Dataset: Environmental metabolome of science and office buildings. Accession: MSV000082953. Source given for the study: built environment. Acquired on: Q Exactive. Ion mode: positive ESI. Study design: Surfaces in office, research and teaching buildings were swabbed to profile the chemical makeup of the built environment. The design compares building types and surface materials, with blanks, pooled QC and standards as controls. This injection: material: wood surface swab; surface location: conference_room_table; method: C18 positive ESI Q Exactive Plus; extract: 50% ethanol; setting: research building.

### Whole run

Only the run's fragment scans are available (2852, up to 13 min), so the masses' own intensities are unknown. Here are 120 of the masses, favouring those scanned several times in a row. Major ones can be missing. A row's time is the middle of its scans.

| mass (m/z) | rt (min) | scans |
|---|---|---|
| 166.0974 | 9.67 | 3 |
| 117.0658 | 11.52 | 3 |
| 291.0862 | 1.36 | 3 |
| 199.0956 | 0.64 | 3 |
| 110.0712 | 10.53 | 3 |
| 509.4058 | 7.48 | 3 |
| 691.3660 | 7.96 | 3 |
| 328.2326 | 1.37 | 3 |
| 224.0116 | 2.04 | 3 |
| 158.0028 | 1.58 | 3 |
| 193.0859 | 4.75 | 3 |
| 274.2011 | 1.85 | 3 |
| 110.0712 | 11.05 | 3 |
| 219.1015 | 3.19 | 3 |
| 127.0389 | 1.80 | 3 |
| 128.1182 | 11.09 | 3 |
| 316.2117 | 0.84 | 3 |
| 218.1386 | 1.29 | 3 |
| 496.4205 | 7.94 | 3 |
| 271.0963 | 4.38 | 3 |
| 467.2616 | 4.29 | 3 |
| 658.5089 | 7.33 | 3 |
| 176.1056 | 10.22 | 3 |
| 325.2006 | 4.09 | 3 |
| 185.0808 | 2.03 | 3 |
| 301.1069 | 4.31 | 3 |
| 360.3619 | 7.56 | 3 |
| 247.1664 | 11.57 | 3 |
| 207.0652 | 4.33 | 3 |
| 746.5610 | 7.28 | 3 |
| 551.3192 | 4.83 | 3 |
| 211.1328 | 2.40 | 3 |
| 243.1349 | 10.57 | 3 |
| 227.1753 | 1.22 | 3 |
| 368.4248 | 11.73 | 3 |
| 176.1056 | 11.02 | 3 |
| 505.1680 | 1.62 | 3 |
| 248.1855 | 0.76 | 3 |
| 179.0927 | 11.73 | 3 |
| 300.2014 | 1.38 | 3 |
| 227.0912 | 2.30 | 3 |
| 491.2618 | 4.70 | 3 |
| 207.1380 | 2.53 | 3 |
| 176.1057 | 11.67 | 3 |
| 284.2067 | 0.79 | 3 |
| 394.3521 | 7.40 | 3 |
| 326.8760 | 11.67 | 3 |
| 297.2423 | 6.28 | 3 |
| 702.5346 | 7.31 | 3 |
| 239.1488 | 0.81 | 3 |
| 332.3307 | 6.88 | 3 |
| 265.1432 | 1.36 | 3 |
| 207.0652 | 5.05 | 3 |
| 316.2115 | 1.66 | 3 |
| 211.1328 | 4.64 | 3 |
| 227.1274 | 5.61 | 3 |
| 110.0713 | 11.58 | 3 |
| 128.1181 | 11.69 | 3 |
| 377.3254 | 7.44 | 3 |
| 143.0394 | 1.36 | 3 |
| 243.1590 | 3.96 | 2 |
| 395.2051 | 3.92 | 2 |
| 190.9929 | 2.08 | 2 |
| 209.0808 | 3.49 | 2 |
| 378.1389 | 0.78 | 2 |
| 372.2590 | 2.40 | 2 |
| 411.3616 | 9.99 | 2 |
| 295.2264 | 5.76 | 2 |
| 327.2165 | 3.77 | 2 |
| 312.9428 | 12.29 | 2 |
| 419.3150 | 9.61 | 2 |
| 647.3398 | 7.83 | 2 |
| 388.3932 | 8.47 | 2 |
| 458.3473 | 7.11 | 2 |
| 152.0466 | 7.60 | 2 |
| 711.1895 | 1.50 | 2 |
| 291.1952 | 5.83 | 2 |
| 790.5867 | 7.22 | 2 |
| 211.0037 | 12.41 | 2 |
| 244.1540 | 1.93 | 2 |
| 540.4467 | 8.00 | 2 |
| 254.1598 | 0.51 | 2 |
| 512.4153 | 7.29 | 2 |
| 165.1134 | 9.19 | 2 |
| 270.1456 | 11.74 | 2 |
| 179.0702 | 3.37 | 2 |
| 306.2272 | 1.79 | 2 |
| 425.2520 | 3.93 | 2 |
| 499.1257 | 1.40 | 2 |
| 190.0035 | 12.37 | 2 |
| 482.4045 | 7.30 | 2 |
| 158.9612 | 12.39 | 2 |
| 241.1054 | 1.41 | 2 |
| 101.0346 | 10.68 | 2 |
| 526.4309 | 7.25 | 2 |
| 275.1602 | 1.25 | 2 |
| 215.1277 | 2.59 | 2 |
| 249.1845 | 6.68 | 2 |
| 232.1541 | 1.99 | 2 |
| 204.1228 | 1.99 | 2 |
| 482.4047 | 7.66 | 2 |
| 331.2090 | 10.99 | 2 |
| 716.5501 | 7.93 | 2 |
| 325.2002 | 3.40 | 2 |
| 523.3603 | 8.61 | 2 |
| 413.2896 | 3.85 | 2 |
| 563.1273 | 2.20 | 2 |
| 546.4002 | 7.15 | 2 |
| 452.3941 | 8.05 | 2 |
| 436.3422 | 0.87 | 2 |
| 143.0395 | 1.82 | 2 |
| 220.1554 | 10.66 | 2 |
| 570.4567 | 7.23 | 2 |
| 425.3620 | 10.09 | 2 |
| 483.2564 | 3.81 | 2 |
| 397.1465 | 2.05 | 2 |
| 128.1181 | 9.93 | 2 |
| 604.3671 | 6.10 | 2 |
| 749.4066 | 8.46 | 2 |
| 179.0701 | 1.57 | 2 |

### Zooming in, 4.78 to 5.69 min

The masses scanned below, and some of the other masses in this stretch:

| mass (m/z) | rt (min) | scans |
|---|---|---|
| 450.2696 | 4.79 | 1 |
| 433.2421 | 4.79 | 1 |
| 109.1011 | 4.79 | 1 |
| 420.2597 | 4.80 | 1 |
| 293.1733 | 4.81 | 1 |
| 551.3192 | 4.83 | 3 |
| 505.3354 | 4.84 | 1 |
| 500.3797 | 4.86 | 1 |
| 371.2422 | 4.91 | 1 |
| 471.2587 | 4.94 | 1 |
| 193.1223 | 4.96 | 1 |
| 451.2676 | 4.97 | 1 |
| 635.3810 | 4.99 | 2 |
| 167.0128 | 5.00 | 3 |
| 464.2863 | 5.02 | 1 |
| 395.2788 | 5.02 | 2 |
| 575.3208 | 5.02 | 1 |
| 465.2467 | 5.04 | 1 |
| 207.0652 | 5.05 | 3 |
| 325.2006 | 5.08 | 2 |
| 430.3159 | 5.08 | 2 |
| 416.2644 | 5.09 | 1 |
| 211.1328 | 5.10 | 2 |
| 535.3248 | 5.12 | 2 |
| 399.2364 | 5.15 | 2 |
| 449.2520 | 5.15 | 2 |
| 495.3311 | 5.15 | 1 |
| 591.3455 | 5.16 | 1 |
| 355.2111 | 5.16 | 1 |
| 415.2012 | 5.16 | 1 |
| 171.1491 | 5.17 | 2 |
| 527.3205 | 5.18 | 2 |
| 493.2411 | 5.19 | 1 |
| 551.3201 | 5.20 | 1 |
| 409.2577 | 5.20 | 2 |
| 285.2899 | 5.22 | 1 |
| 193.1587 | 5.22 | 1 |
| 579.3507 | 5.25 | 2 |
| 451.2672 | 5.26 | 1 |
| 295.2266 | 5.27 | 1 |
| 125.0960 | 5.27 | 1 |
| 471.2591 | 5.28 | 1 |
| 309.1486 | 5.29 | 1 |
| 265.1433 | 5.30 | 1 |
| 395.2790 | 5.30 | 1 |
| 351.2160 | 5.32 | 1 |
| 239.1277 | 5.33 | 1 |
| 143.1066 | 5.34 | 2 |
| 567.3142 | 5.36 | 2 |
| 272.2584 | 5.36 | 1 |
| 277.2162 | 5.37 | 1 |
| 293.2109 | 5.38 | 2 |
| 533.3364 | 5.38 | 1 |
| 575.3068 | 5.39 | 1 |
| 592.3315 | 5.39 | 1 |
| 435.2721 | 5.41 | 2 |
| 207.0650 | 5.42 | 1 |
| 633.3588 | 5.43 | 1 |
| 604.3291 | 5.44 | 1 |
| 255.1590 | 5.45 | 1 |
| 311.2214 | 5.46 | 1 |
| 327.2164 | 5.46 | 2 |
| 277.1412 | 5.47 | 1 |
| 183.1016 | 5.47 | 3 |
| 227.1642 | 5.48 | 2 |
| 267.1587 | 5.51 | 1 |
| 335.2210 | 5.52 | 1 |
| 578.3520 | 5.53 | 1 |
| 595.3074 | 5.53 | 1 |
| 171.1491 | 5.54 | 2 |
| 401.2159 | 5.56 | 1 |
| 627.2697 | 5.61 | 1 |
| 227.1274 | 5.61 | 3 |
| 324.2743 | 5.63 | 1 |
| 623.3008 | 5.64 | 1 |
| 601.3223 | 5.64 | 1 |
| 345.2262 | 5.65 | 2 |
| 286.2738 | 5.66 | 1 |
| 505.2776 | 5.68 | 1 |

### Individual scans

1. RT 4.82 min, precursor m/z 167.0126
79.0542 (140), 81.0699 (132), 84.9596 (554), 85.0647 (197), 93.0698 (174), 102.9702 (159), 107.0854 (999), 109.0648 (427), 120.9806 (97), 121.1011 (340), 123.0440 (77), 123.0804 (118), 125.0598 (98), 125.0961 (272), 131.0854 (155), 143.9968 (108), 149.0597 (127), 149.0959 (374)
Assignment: Reads as inorganic or metal-containing ion. A better scan would help confirm this. (p = 0.78)

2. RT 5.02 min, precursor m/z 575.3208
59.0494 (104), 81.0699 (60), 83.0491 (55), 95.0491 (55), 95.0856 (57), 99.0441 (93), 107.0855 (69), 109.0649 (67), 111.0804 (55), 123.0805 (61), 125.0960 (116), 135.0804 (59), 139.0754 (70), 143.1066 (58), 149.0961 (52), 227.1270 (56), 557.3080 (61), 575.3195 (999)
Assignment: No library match. Formula candidates: C32H47O9+ 0.81; C24H51N2O11S+ 0.14. The first would be C32H46O9 as [M+H]+. Assuming C32H47O9+: assigned ions: 227.1270 C12H19O4+, 149.0961 C10H13O+, 143.1066 C8H15O2+, 139.0754 C8H11O2+, 135.0804 C9H11O+, 125.0960 C8H13O+, 123.0805 C8H11O+, 111.0804 C7H11O+, 109.0649 C7H9O+, 107.0855 C8H11+, 99.0441 C5H7O2+, 95.0856 C7H11+, 95.0491 C6H7O+, 83.0491 C5H7O+, 81.0699 C6H9+, 59.0494 C3H7O+.

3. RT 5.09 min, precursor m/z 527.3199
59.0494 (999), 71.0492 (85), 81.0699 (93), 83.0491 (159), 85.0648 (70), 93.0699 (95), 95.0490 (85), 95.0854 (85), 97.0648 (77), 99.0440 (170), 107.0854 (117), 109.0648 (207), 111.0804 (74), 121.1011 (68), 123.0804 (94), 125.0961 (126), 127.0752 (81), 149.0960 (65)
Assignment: Ion formula probably C28H47O9+. (p = 0.81).
Peak assignments:
  m/z 59.0494 C3H7O+
  m/z 71.0492 C4H7O+
  m/z 81.0699 C6H9+
  m/z 83.0491 C5H7O+
  m/z 85.0648 C5H9O+
  m/z 93.0699 C7H9+
  m/z 95.0490 C6H7O+
  m/z 95.0854 C7H11+
  m/z 97.0648 C6H9O+
  m/z 99.0440 C5H7O2+
  m/z 107.0854 C8H11+
  m/z 109.0648 C7H9O+
  m/z 111.0804 C7H11O+
  m/z 121.1011 C9H13+
  m/z 123.0804 C8H11O+
  m/z 125.0961 C8H13O+
  m/z 127.0752 C7H11O2+
  m/z 149.0960 C10H13O+

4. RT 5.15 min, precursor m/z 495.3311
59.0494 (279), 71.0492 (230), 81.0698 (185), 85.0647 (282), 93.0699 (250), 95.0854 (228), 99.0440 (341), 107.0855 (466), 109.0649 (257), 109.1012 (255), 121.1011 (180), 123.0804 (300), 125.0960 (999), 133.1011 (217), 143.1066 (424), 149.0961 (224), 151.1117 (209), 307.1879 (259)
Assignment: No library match. Formula candidates: C28H47O7+ 0.88. Assuming C28H47O7+: fragments: 151.1117 C10H15O+, 149.0961 C10H13O+, 143.1066 C8H15O2+, 133.1011 C10H13+, 125.0960 C8H13O+, 123.0804 C8H11O+, 121.1011 C9H13+, 109.1012 C8H13+, 109.0649 C7H9O+, 107.0855 C8H11+, 99.0440 C5H7O2+, 95.0854 C7H11+, 93.0699 C7H9+, 85.0647 C5H9O+, 81.0698 C6H9+, 71.0492 C4H7O+, 59.0494 C3H7O+.

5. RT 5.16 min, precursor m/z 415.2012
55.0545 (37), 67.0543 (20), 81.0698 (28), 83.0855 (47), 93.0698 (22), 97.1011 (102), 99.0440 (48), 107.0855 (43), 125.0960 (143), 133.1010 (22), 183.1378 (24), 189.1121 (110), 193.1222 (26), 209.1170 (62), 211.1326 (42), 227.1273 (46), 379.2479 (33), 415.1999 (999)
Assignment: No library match. Formula candidates: C18H31N4O5S+ 0.13. Small ions: 133.1010 C10H13+, 125.0960 C8H13O+, 107.0855 C8H11+, 99.0440 C5H7O2+, 97.1011 C7H13+, 93.0698 C7H9+, 83.0855 C6H11+, 81.0698 C6H9+, 67.0543 C5H7+, 55.0545 C4H7+.

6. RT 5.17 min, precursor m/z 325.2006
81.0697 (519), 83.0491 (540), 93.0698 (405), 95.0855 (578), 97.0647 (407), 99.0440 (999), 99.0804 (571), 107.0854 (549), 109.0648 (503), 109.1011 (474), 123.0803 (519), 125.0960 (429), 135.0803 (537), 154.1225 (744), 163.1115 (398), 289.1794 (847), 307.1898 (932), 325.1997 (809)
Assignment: The ion is C18H29O5+. (p = 1.00).
Peak assignments:
  m/z 81.0697 C6H9+
  m/z 83.0491 C5H7O+
  m/z 93.0698 C7H9+
  m/z 95.0855 C7H11+
  m/z 97.0647 C6H9O+
  m/z 99.0440 C5H7O2+
  m/z 99.0804 C6H11O+
  m/z 107.0854 C8H11+
  m/z 109.0648 C7H9O+
  m/z 109.1011 C8H13+
  m/z 123.0803 C8H11O+
  m/z 125.0960 C8H13O+
  m/z 135.0803 C9H11O+
  m/z 163.1115 C11H15O+
  m/z 289.1794 C18H25O3+
  m/z 307.1898 C18H27O4+
  m/z 325.1997 C18H29O5+ (precursor)

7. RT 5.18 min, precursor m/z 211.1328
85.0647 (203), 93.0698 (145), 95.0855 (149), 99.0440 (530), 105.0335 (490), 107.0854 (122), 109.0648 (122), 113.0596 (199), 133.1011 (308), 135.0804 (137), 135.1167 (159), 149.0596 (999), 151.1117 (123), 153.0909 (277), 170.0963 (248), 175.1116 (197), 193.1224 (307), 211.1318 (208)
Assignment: The ion is C12H19O3+. (p = 1.00).
Peak assignments:
  m/z 85.0647 C5H9O+
  m/z 93.0698 C7H9+
  m/z 95.0855 C7H11+
  m/z 99.0440 C5H7O2+
  m/z 105.0335 C7H5O+
  m/z 107.0854 C8H11+
  m/z 109.0648 C7H9O+
  m/z 113.0596 C6H9O2+
  m/z 133.1011 C10H13+
  m/z 135.0804 C9H11O+
  m/z 135.1167 C10H15+
  m/z 149.0596 C9H9O2+
  m/z 151.1117 C10H15O+
  m/z 153.0909 C9H13O2+
  m/z 175.1116 C12H15O+
  m/z 193.1224 C12H17O2+
  m/z 211.1318 C12H19O3+ (precursor)

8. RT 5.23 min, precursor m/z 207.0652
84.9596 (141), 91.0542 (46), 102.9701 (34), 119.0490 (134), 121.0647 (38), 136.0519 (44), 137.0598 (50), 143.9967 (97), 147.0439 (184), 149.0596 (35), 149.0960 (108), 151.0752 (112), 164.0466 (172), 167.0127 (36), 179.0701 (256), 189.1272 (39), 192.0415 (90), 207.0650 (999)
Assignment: Likely formula C11H10O4 ([M+H]+, ion C11H11O4+). (p = 0.95).
Peak assignments:
  m/z 91.0542 C7H7+
  m/z 119.0490 C8H7O+
  m/z 121.0647 C8H9O+
  m/z 136.0519 C8H8O2+•
  m/z 137.0598 C8H9O2+
  m/z 147.0439 C9H7O2+
  m/z 149.0596 C9H9O2+
  m/z 151.0752 C9H11O2+
  m/z 164.0466 C9H8O3+•
  m/z 179.0701 C10H11O3+
  m/z 192.0415 C10H8O4+•
  m/z 207.0650 C11H11O4+ (precursor)

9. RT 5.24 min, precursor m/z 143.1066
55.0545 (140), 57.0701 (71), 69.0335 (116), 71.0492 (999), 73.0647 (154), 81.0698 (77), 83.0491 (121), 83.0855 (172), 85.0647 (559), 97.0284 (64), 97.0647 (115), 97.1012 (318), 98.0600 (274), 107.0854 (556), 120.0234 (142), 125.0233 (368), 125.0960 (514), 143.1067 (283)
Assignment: The ion is C8H15O2+. (p = 1.00).
Peak assignments:
  m/z 55.0545 C4H7+
  m/z 57.0701 C4H9+
  m/z 69.0335 C4H5O+
  m/z 71.0492 C4H7O+
  m/z 73.0647 C4H9O+
  m/z 81.0698 C6H9+
  m/z 83.0491 C5H7O+
  m/z 83.0855 C6H11+
  m/z 85.0647 C5H9O+
  m/z 97.0647 C6H9O+
  m/z 97.1012 C7H13+
  m/z 107.0854 C8H11+
  m/z 125.0960 C8H13O+
  m/z 143.1067 C8H15O2+ (precursor)

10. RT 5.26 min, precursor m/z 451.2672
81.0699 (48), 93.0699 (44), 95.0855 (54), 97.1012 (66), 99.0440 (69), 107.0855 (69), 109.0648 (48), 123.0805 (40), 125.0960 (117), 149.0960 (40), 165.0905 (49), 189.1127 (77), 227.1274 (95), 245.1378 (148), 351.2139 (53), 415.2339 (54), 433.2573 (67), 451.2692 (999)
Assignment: The ion is C25H39O7+. (p = 0.93).
Peak assignments:
  m/z 81.0699 C6H9+
  m/z 93.0699 C7H9+
  m/z 95.0855 C7H11+
  m/z 97.1012 C7H13+
  m/z 99.0440 C5H7O2+
  m/z 107.0855 C8H11+
  m/z 109.0648 C7H9O+
  m/z 123.0805 C8H11O+
  m/z 125.0960 C8H13O+
  m/z 149.0960 C10H13O+
  m/z 165.0905 C10H13O2+
  m/z 189.1127 C9H17O4+
  m/z 227.1274 C12H19O4+
  m/z 245.1378 C12H21O5+
  m/z 433.2573 C25H37O6+
  m/z 451.2692 C25H39O7+ (precursor)

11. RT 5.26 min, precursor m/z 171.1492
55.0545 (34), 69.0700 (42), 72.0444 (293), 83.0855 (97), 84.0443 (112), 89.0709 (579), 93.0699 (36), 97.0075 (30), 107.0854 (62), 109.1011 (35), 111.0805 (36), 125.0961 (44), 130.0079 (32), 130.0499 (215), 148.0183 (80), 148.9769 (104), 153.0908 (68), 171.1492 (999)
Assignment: Likely formula C9H18N2O ([M+H]+, ion C9H19N2O+). (p = 0.90).
Candidates for C9H18N2O [M+H]+, with the chance of each:
  3-Cyclohexyl-1,1-dimethylurea, CN(C)C(=O)NC1CCCCC1: 14%
  something else: 86%
Peak assignments:
  m/z 55.0545 C4H7+
  m/z 69.0700 C5H9+
  m/z 72.0444 C3H6NO+
  m/z 83.0855 C6H11+
  m/z 84.0443 C4H6NO+
  m/z 89.0709 C3H9N2O+
  m/z 93.0699 C7H9+
  m/z 107.0854 C8H11+
  m/z 109.1011 C8H13+
  m/z 111.0805 C7H11O+
  m/z 125.0961 C8H13O+
  m/z 171.1492 C9H19N2O+ (precursor)

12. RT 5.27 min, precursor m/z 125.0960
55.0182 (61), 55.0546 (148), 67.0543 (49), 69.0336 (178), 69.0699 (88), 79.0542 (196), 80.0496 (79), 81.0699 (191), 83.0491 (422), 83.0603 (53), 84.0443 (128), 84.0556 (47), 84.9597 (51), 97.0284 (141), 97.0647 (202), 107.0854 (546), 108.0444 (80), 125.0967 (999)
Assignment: The ion is C8H13O+. (p = 1.00).
Peak assignments:
  m/z 55.0182 C3H3O+
  m/z 55.0546 C4H7+
  m/z 67.0543 C5H7+
  m/z 69.0336 C4H5O+
  m/z 69.0699 C5H9+
  m/z 79.0542 C6H7+
  m/z 81.0699 C6H9+
  m/z 83.0491 C5H7O+
  m/z 97.0647 C6H9O+
  m/z 107.0854 C8H11+
  m/z 125.0967 C8H13O+ (precursor)

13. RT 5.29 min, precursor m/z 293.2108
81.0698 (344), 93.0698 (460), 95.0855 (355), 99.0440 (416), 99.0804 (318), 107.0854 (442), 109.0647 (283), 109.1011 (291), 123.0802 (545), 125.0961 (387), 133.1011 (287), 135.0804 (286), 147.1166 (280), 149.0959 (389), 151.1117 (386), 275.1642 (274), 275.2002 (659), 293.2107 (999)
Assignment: The ion is C18H29O3+. (p = 1.00). Class: Fatty Acyls.
Peak assignments:
  m/z 81.0698 C6H9+
  m/z 93.0698 C7H9+
  m/z 95.0855 C7H11+
  m/z 99.0440 C5H7O2+
  m/z 99.0804 C6H11O+
  m/z 107.0854 C8H11+
  m/z 109.0647 C7H9O+
  m/z 109.1011 C8H13+
  m/z 123.0802 C8H11O+
  m/z 125.0961 C8H13O+
  m/z 133.1011 C10H13+
  m/z 135.0804 C9H11O+
  m/z 147.1166 C11H15+
  m/z 149.0959 C10H13O+
  m/z 151.1117 C10H15O+
  m/z 275.2002 C18H27O2+
  m/z 293.2107 C18H29O3+ (precursor)

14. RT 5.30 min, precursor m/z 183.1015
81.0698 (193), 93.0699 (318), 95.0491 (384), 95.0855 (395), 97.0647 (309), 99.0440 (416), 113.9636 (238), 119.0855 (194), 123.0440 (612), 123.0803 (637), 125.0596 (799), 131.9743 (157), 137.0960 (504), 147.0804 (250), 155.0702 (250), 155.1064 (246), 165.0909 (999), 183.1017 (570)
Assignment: The ion is C10H15O3+. (p = 1.00).
Peak assignments:
  m/z 81.0698 C6H9+
  m/z 93.0699 C7H9+
  m/z 95.0491 C6H7O+
  m/z 95.0855 C7H11+
  m/z 97.0647 C6H9O+
  m/z 99.0440 C5H7O2+
  m/z 119.0855 C9H11+
  m/z 123.0440 C7H7O2+
  m/z 123.0803 C8H11O+
  m/z 125.0596 C7H9O2+
  m/z 137.0960 C9H13O+
  m/z 147.0804 C10H11O+
  m/z 155.0702 C8H11O3+
  m/z 155.1064 C9H15O2+
  m/z 165.0909 C10H13O2+
  m/z 183.1017 C10H15O3+ (precursor)

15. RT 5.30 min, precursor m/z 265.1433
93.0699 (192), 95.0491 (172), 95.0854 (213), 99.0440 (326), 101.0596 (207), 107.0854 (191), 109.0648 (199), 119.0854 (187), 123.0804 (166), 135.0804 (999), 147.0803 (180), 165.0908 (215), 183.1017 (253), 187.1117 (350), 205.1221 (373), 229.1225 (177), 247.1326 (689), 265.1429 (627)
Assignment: The ion is C15H21O4+. (p = 1.00).
Peak assignments:
  m/z 93.0699 C7H9+
  m/z 95.0491 C6H7O+
  m/z 95.0854 C7H11+
  m/z 99.0440 C5H7O2+
  m/z 101.0596 C5H9O2+
  m/z 107.0854 C8H11+
  m/z 109.0648 C7H9O+
  m/z 119.0854 C9H11+
  m/z 123.0804 C8H11O+
  m/z 135.0804 C9H11O+
  m/z 147.0803 C10H11O+
  m/z 165.0908 C10H13O2+
  m/z 183.1017 C10H15O3+
  m/z 187.1117 C13H15O+
  m/z 205.1221 C13H17O2+
  m/z 229.1225 C15H17O2+
  m/z 247.1326 C15H19O3+
  m/z 265.1429 C15H21O4+ (precursor)

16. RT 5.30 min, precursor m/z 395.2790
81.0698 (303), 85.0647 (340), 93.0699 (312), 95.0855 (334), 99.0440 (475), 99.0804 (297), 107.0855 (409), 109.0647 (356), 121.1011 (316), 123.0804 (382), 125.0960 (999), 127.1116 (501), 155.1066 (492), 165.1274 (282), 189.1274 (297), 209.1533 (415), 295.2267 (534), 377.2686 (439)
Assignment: The ion is C23H39O5+. (p = 0.98).
Peak assignments:
  m/z 81.0698 C6H9+
  m/z 85.0647 C5H9O+
  m/z 93.0699 C7H9+
  m/z 95.0855 C7H11+
  m/z 99.0440 C5H7O2+
  m/z 99.0804 C6H11O+
  m/z 107.0855 C8H11+
  m/z 109.0647 C7H9O+
  m/z 121.1011 C9H13+
  m/z 123.0804 C8H11O+
  m/z 125.0960 C8H13O+
  m/z 127.1116 C8H15O+
  m/z 155.1066 C9H15O2+
  m/z 165.1274 C11H17O+
  m/z 189.1274 C13H17O+
  m/z 209.1533 C13H21O2+
  m/z 295.2267 C18H31O3+
  m/z 377.2686 C23H37O4+

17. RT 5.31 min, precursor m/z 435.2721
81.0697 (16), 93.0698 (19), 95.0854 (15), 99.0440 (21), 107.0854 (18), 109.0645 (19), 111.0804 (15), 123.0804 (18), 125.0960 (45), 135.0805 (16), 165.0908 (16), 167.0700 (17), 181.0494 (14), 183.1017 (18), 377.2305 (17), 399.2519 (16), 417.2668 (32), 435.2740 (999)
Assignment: The ion is C25H39O6+. (p = 0.99).
Peak assignments:
  m/z 81.0697 C6H9+
  m/z 93.0698 C7H9+
  m/z 95.0854 C7H11+
  m/z 99.0440 C5H7O2+
  m/z 107.0854 C8H11+
  m/z 109.0645 C7H9O+
  m/z 111.0804 C7H11O+
  m/z 123.0804 C8H11O+
  m/z 125.0960 C8H13O+
  m/z 135.0805 C9H11O+
  m/z 165.0908 C10H13O2+
  m/z 167.0700 C9H11O3+
  m/z 181.0494 C9H9O4+
  m/z 183.1017 C10H15O3+
  m/z 399.2519 C25H35O4+
  m/z 435.2740 C25H39O6+ (precursor)

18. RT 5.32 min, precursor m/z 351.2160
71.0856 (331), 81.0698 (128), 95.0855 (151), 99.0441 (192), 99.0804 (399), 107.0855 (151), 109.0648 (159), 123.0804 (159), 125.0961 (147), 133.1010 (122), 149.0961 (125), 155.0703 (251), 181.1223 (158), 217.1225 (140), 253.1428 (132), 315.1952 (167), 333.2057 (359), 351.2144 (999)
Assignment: Ion formula probably C20H31O5+. (p = 0.79).
Peak assignments:
  m/z 71.0856 C5H11+
  m/z 81.0698 C6H9+
  m/z 95.0855 C7H11+
  m/z 99.0441 C5H7O2+
  m/z 99.0804 C6H11O+
  m/z 107.0855 C8H11+
  m/z 109.0648 C7H9O+
  m/z 123.0804 C8H11O+
  m/z 125.0961 C8H13O+
  m/z 133.1010 C10H13+
  m/z 149.0961 C10H13O+
  m/z 155.0703 C8H11O3+
  m/z 181.1223 C11H17O2+
  m/z 217.1225 C14H17O2+
  m/z 253.1428 C14H21O4+
  m/z 315.1952 C20H27O3+
  m/z 333.2057 C20H29O4+
  m/z 351.2144 C20H31O5+ (precursor)

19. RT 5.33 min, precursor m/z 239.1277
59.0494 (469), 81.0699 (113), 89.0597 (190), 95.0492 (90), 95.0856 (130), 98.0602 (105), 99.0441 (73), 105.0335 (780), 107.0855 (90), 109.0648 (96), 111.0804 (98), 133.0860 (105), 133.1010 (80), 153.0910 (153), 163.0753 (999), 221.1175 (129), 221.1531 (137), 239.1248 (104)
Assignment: Likely formula C13H18O4 ([M+H]+, ion C13H19O4+). (p = 0.97). Class: Benzene and substituted derivatives.
Candidates for C13H18O4 [M+H]+, with the chance of each:
  1-(2-hydroxypropoxy)propan-2-yl benzoate, CC(O)COCC(C)OC(=O)c1ccccc1: 10%
  something else: 90%
Peak assignments:
  m/z 59.0494 C3H7O+
  m/z 81.0699 C6H9+
  m/z 89.0597 C4H9O2+
  m/z 95.0492 C6H7O+
  m/z 95.0856 C7H11+
  m/z 99.0441 C5H7O2+
  m/z 105.0335 C7H5O+
  m/z 107.0855 C8H11+
  m/z 109.0648 C7H9O+
  m/z 111.0804 C7H11O+
  m/z 133.0860 C6H13O3+
  m/z 133.1010 C10H13+
  m/z 153.0910 C9H13O2+
  m/z 163.0753 C10H11O2+
  m/z 221.1175 C13H17O3+
  m/z 239.1248 C13H19O4+ (precursor)

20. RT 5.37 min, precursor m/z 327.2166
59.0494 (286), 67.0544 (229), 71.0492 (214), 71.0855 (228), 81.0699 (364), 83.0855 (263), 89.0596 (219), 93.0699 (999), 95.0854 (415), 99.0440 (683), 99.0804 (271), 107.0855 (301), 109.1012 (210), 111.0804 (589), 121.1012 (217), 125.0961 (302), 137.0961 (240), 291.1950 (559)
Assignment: Likely formula C18H30O5 ([M+H]+, ion C18H31O5+). (p = 0.80).
Peak assignments:
  m/z 59.0494 C3H7O+
  m/z 67.0544 C5H7+
  m/z 71.0492 C4H7O+
  m/z 71.0855 C5H11+
  m/z 81.0699 C6H9+
  m/z 83.0855 C6H11+
  m/z 93.0699 C7H9+
  m/z 95.0854 C7H11+
  m/z 99.0440 C5H7O2+
  m/z 99.0804 C6H11O+
  m/z 107.0855 C8H11+
  m/z 109.1012 C8H13+
  m/z 111.0804 C7H11O+
  m/z 121.1012 C9H13+
  m/z 125.0961 C8H13O+
  m/z 137.0961 C9H13O+
  m/z 291.1950 C18H27O3+

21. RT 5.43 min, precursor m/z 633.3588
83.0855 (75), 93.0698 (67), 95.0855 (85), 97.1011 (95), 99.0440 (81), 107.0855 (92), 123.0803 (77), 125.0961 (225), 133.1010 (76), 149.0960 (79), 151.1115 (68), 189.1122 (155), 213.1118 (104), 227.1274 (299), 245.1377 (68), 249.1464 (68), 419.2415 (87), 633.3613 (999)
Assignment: The ion is C30H53N2O12+. Another ion of the same compound would help confirm this. (p = 0.94).
Peak assignments:
  m/z 83.0855 C6H11+
  m/z 93.0698 C7H9+
  m/z 95.0855 C7H11+
  m/z 97.1011 C7H13+
  m/z 99.0440 C5H7O2+
  m/z 107.0855 C8H11+
  m/z 123.0803 C8H11O+
  m/z 125.0961 C8H13O+
  m/z 133.1010 C10H13+
  m/z 149.0960 C10H13O+
  m/z 151.1115 C10H15O+
  m/z 189.1122 C9H17O4+
  m/z 213.1118 C11H17O4+
  m/z 227.1274 C12H19O4+
  m/z 245.1377 C12H21O5+
  m/z 633.3613 C30H53N2O12+ (precursor)

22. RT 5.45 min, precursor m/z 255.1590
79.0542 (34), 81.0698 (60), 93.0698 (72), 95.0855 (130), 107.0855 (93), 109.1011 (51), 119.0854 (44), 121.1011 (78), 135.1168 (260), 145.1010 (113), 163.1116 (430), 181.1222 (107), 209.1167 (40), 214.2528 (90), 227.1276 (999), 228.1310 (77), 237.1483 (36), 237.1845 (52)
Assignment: The ion is C14H23O4+. (p = 1.00).
Peak assignments:
  m/z 81.0698 C6H9+
  m/z 93.0698 C7H9+
  m/z 95.0855 C7H11+
  m/z 107.0855 C8H11+
  m/z 109.1011 C8H13+
  m/z 119.0854 C9H11+
  m/z 121.1011 C9H13+
  m/z 135.1168 C10H15+
  m/z 145.1010 C11H13+
  m/z 163.1116 C11H15O+
  m/z 181.1222 C11H17O2+
  m/z 227.1276 C12H19O4+

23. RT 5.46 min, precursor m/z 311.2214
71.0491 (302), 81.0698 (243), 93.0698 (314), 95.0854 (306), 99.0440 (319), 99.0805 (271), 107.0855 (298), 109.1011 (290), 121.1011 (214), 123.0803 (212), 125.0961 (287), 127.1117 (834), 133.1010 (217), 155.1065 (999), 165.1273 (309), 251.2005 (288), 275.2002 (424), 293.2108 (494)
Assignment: The ion is C18H31O4+. (p = 1.00).
Peak assignments:
  m/z 71.0491 C4H7O+
  m/z 81.0698 C6H9+
  m/z 93.0698 C7H9+
  m/z 95.0854 C7H11+
  m/z 99.0440 C5H7O2+
  m/z 99.0805 C6H11O+
  m/z 107.0855 C8H11+
  m/z 109.1011 C8H13+
  m/z 121.1011 C9H13+
  m/z 123.0803 C8H11O+
  m/z 125.0961 C8H13O+
  m/z 127.1117 C8H15O+
  m/z 133.1010 C10H13+
  m/z 155.1065 C9H15O2+
  m/z 165.1273 C11H17O+
  m/z 251.2005 C16H27O2+
  m/z 275.2002 C18H27O2+
  m/z 293.2108 C18H29O3+

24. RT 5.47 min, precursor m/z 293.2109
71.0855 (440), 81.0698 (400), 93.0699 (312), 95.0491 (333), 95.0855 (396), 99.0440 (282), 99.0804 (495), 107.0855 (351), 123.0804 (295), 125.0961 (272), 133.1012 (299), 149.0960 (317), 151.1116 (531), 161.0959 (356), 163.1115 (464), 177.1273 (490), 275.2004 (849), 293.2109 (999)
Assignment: The ion is C18H29O3+. (p = 1.00).
Peak assignments:
  m/z 71.0855 C5H11+
  m/z 81.0698 C6H9+
  m/z 93.0699 C7H9+
  m/z 95.0491 C6H7O+
  m/z 95.0855 C7H11+
  m/z 99.0440 C5H7O2+
  m/z 99.0804 C6H11O+
  m/z 107.0855 C8H11+
  m/z 123.0804 C8H11O+
  m/z 125.0961 C8H13O+
  m/z 133.1012 C10H13+
  m/z 149.0960 C10H13O+
  m/z 151.1116 C10H15O+
  m/z 161.0959 C11H13O+
  m/z 163.1115 C11H15O+
  m/z 177.1273 C12H17O+
  m/z 275.2004 C18H27O2+
  m/z 293.2109 C18H29O3+ (precursor)

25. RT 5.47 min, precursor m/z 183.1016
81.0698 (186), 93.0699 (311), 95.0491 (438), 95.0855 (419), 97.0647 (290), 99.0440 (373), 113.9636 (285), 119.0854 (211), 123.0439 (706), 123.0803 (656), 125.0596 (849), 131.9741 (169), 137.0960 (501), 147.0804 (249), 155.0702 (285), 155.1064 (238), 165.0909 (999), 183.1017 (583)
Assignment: The ion is C10H15O3+. (p = 1.00).
Peak assignments:
  m/z 81.0698 C6H9+
  m/z 93.0699 C7H9+
  m/z 95.0491 C6H7O+
  m/z 95.0855 C7H11+
  m/z 97.0647 C6H9O+
  m/z 99.0440 C5H7O2+
  m/z 119.0854 C9H11+
  m/z 123.0439 C7H7O2+
  m/z 123.0803 C8H11O+
  m/z 125.0596 C7H9O2+
  m/z 137.0960 C9H13O+
  m/z 147.0804 C10H11O+
  m/z 155.0702 C8H11O3+
  m/z 155.1064 C9H15O2+
  m/z 165.0909 C10H13O2+
  m/z 183.1017 C10H15O3+ (precursor)

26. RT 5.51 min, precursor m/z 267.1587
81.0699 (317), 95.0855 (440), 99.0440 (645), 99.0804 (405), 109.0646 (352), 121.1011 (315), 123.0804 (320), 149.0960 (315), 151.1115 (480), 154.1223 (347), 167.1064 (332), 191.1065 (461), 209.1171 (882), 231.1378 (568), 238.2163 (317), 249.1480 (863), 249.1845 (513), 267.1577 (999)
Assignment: The ion is C15H23O4+. (p = 1.00).
Candidates, with the chance of each:
  CC1=COC2OC3(C)CCC4C(C)CCC1C24OO3 as [M+H]+: 6%
  Dihydroartemisinin, CC1CCC2C(C)C(O)OC3OC4(C)CCC1C32OO4 as [M+H-H2O]+: 5%
  something else: 89%
Peak assignments:
  m/z 81.0699 C6H9+
  m/z 95.0855 C7H11+
  m/z 99.0440 C5H7O2+
  m/z 99.0804 C6H11O+
  m/z 109.0646 C7H9O+
  m/z 121.1011 C9H13+
  m/z 123.0804 C8H11O+
  m/z 149.0960 C10H13O+
  m/z 151.1115 C10H15O+
  m/z 167.1064 C10H15O2+
  m/z 191.1065 C12H15O2+
  m/z 209.1171 C12H17O3+
  m/z 231.1378 C15H19O2+
  m/z 249.1480 C15H21O3+
  m/z 267.1577 C15H23O4+ (precursor)

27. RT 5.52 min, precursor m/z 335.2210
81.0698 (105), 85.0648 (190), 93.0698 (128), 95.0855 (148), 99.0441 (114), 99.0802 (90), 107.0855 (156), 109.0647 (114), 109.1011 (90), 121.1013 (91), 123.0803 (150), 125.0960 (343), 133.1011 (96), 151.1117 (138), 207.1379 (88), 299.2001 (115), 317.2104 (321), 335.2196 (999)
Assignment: The ion is C20H31O4+. (p = 1.00).
Peak assignments:
  m/z 81.0698 C6H9+
  m/z 85.0648 C5H9O+
  m/z 93.0698 C7H9+
  m/z 95.0855 C7H11+
  m/z 99.0441 C5H7O2+
  m/z 99.0802 C6H11O+
  m/z 107.0855 C8H11+
  m/z 109.0647 C7H9O+
  m/z 109.1011 C8H13+
  m/z 121.1013 C9H13+
  m/z 123.0803 C8H11O+
  m/z 125.0960 C8H13O+
  m/z 133.1011 C10H13+
  m/z 151.1117 C10H15O+
  m/z 207.1379 C13H19O2+
  m/z 299.2001 C20H27O2+
  m/z 317.2104 C20H29O3+
  m/z 335.2196 C20H31O4+ (precursor)

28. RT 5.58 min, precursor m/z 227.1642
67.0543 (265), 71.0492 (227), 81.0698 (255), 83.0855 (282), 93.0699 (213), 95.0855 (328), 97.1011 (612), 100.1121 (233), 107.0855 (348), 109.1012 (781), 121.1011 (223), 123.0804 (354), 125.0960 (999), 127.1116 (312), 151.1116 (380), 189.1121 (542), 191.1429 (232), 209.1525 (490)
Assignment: The ion is C13H23O3+. Possibly formed in the source. (p = 1.00).
Peak assignments:
  m/z 67.0543 C5H7+
  m/z 71.0492 C4H7O+
  m/z 81.0698 C6H9+
  m/z 83.0855 C6H11+
  m/z 93.0699 C7H9+
  m/z 95.0855 C7H11+
  m/z 97.1011 C7H13+
  m/z 107.0855 C8H11+
  m/z 109.1012 C8H13+
  m/z 121.1011 C9H13+
  m/z 123.0804 C8H11O+
  m/z 125.0960 C8H13O+
  m/z 127.1116 C8H15O+
  m/z 151.1116 C10H15O+
  m/z 191.1429 C13H19O+
  m/z 209.1525 C13H21O2+

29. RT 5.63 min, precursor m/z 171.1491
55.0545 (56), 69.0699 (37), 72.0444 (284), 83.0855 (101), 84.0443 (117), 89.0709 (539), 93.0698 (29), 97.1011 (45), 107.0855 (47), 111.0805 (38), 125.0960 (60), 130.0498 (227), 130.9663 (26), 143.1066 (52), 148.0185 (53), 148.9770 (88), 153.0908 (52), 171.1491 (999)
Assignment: Likely formula C9H18N2O ([M+H]+, ion C9H19N2O+). (p = 0.90).
Candidates for C9H18N2O [M+H]+, with the chance of each:
  3-Cyclohexyl-1,1-dimethylurea, CN(C)C(=O)NC1CCCCC1: 14%
  something else: 86%
Peak assignments:
  m/z 55.0545 C4H7+
  m/z 69.0699 C5H9+
  m/z 72.0444 C3H6NO+
  m/z 83.0855 C6H11+
  m/z 84.0443 C4H6NO+
  m/z 89.0709 C3H9N2O+
  m/z 93.0698 C7H9+
  m/z 97.1011 C7H13+
  m/z 107.0855 C8H11+
  m/z 111.0805 C7H11O+
  m/z 125.0960 C8H13O+
  m/z 171.1491 C9H19N2O+ (precursor)

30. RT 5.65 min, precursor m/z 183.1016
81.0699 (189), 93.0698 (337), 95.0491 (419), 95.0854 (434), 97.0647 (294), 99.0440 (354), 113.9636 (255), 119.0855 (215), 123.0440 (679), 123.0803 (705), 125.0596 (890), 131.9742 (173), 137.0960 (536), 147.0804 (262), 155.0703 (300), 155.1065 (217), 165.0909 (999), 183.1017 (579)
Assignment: The ion is C10H15O3+. (p = 1.00).
Peak assignments:
  m/z 81.0699 C6H9+
  m/z 93.0698 C7H9+
  m/z 95.0491 C6H7O+
  m/z 95.0854 C7H11+
  m/z 97.0647 C6H9O+
  m/z 99.0440 C5H7O2+
  m/z 119.0855 C9H11+
  m/z 123.0440 C7H7O2+
  m/z 123.0803 C8H11O+
  m/z 125.0596 C7H9O2+
  m/z 137.0960 C9H13O+
  m/z 147.0804 C10H11O+
  m/z 155.0703 C8H11O3+
  m/z 155.1065 C9H15O2+
  m/z 165.0909 C10H13O2+
  m/z 183.1017 C10H15O3+ (precursor)

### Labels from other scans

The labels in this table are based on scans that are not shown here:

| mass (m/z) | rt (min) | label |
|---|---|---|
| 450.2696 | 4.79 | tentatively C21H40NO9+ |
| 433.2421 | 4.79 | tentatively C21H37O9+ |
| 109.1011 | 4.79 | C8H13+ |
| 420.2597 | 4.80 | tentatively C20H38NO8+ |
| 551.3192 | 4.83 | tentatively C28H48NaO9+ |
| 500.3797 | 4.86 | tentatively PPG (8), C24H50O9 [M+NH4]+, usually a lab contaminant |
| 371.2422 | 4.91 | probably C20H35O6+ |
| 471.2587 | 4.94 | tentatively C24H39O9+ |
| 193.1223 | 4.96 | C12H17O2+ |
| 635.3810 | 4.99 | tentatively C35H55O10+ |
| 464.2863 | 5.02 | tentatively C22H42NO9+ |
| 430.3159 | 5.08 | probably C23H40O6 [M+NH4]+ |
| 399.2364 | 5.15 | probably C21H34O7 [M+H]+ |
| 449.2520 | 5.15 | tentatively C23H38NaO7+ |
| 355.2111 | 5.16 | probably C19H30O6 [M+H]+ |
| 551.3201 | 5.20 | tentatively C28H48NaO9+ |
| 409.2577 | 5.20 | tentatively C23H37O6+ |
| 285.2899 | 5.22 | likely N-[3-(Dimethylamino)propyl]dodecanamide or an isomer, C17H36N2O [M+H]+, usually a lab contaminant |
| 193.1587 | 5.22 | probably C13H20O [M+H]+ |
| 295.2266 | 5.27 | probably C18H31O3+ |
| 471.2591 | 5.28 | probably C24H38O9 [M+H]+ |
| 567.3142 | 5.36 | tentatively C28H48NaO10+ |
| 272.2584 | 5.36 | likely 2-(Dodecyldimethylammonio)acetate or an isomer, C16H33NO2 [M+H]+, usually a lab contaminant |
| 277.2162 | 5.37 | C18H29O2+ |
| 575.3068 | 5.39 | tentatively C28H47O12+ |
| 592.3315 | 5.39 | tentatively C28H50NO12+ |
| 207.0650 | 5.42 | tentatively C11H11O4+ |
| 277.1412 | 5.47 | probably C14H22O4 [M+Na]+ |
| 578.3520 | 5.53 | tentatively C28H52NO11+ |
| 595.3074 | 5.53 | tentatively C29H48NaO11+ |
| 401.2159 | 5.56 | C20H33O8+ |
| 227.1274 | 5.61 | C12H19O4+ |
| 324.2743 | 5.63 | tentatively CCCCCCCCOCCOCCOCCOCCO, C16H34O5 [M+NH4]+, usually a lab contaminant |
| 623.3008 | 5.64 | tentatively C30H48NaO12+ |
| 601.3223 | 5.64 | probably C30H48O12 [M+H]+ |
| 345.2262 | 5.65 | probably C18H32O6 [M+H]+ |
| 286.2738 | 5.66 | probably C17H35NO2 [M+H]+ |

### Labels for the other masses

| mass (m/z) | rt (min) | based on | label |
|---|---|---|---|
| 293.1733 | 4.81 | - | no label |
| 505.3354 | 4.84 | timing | probably [M+Na]+ of the molecule that gives 500.3797 (tentatively PPG (8)), usually a lab contaminant |
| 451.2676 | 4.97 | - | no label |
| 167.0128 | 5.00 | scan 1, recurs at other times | probably an inorganic or metal-containing ion (perhaps background, or a peak's tail) |
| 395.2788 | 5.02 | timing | probably [M+H-H2O]+ of the molecule that gives 430.3159 (C23H40O6) |
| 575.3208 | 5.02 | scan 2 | no label |
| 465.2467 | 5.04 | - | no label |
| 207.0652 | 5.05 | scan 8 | probably C11H10O4 [M+H]+ |
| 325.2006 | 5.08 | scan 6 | C18H29O5+ |
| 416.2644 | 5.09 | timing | probably [M+NH4]+ of the molecule that gives 399.2364 (C21H34O7) |
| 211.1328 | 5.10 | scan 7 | C12H19O3+ |
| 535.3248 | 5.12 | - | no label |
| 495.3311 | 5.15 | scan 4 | no label |
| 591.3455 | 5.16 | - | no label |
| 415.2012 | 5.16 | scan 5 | no label |
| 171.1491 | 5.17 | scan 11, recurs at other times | probably C9H18N2O [M+H]+ (perhaps background, or a peak's tail) |
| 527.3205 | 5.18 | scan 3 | tentatively C28H47O9+ |
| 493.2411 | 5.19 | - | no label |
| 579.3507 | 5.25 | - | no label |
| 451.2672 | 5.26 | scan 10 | C25H39O7+ |
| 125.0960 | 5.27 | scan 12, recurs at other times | C8H13O+ (perhaps background, or a peak's tail) |
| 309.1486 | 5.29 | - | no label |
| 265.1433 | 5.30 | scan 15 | C15H21O4+ |
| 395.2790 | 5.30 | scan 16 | C23H39O5+ |
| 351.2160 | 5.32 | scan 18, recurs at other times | tentatively C20H31O5+ (perhaps background, or a peak's tail) |
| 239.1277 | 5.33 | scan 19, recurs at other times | probably C13H18O4 [M+H]+ (perhaps background, or a peak's tail) |
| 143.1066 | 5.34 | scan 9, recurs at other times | C8H15O2+ (perhaps background, or a peak's tail) |
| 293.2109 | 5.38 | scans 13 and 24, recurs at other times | C18H29O3+ (perhaps background, or a peak's tail) |
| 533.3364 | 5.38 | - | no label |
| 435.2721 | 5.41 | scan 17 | C25H39O6+ |
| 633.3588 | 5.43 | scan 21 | probably C30H53N2O12+ |
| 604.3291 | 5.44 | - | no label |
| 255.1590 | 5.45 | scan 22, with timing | probably [M+H]+ of the molecule that gives 277.1412 (C14H22O4) |
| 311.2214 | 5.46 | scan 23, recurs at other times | C18H31O4+ (perhaps background, or a peak's tail) |
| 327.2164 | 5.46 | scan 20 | probably C18H30O5 [M+H]+ |
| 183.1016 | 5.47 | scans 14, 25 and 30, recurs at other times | C10H15O3+ (perhaps background, or a peak's tail) |
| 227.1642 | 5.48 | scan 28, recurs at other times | C13H23O3+ (perhaps background, or a peak's tail) |
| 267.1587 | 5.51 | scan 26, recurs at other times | C15H23O4+ (perhaps background, or a peak's tail) |
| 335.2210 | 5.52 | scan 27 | C20H31O4+ |
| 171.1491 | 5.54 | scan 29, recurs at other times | probably C9H18N2O [M+H]+ (perhaps background, or a peak's tail) |
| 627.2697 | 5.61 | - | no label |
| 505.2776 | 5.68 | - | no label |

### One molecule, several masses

- At 4.86 min, 2 masses probably come from one molecule, tentatively PPG (8) (C24H50O9), usually a lab contaminant: 500.3797 [M+NH4]+ and 505.3354 [M+Na]+.
- At 5.08 min, 2 masses probably come from one molecule, C23H40O6: 430.3159 [M+NH4]+ and 395.2788 [M+H-H2O]+.
- At 5.15 min, 2 masses probably come from one molecule, C21H34O7: 399.2364 [M+H]+ and 416.2644 [M+NH4]+.
- At 5.47 min, 2 masses probably come from one molecule, C14H22O4: 277.1412 [M+Na]+ and 255.1590 [M+H]+.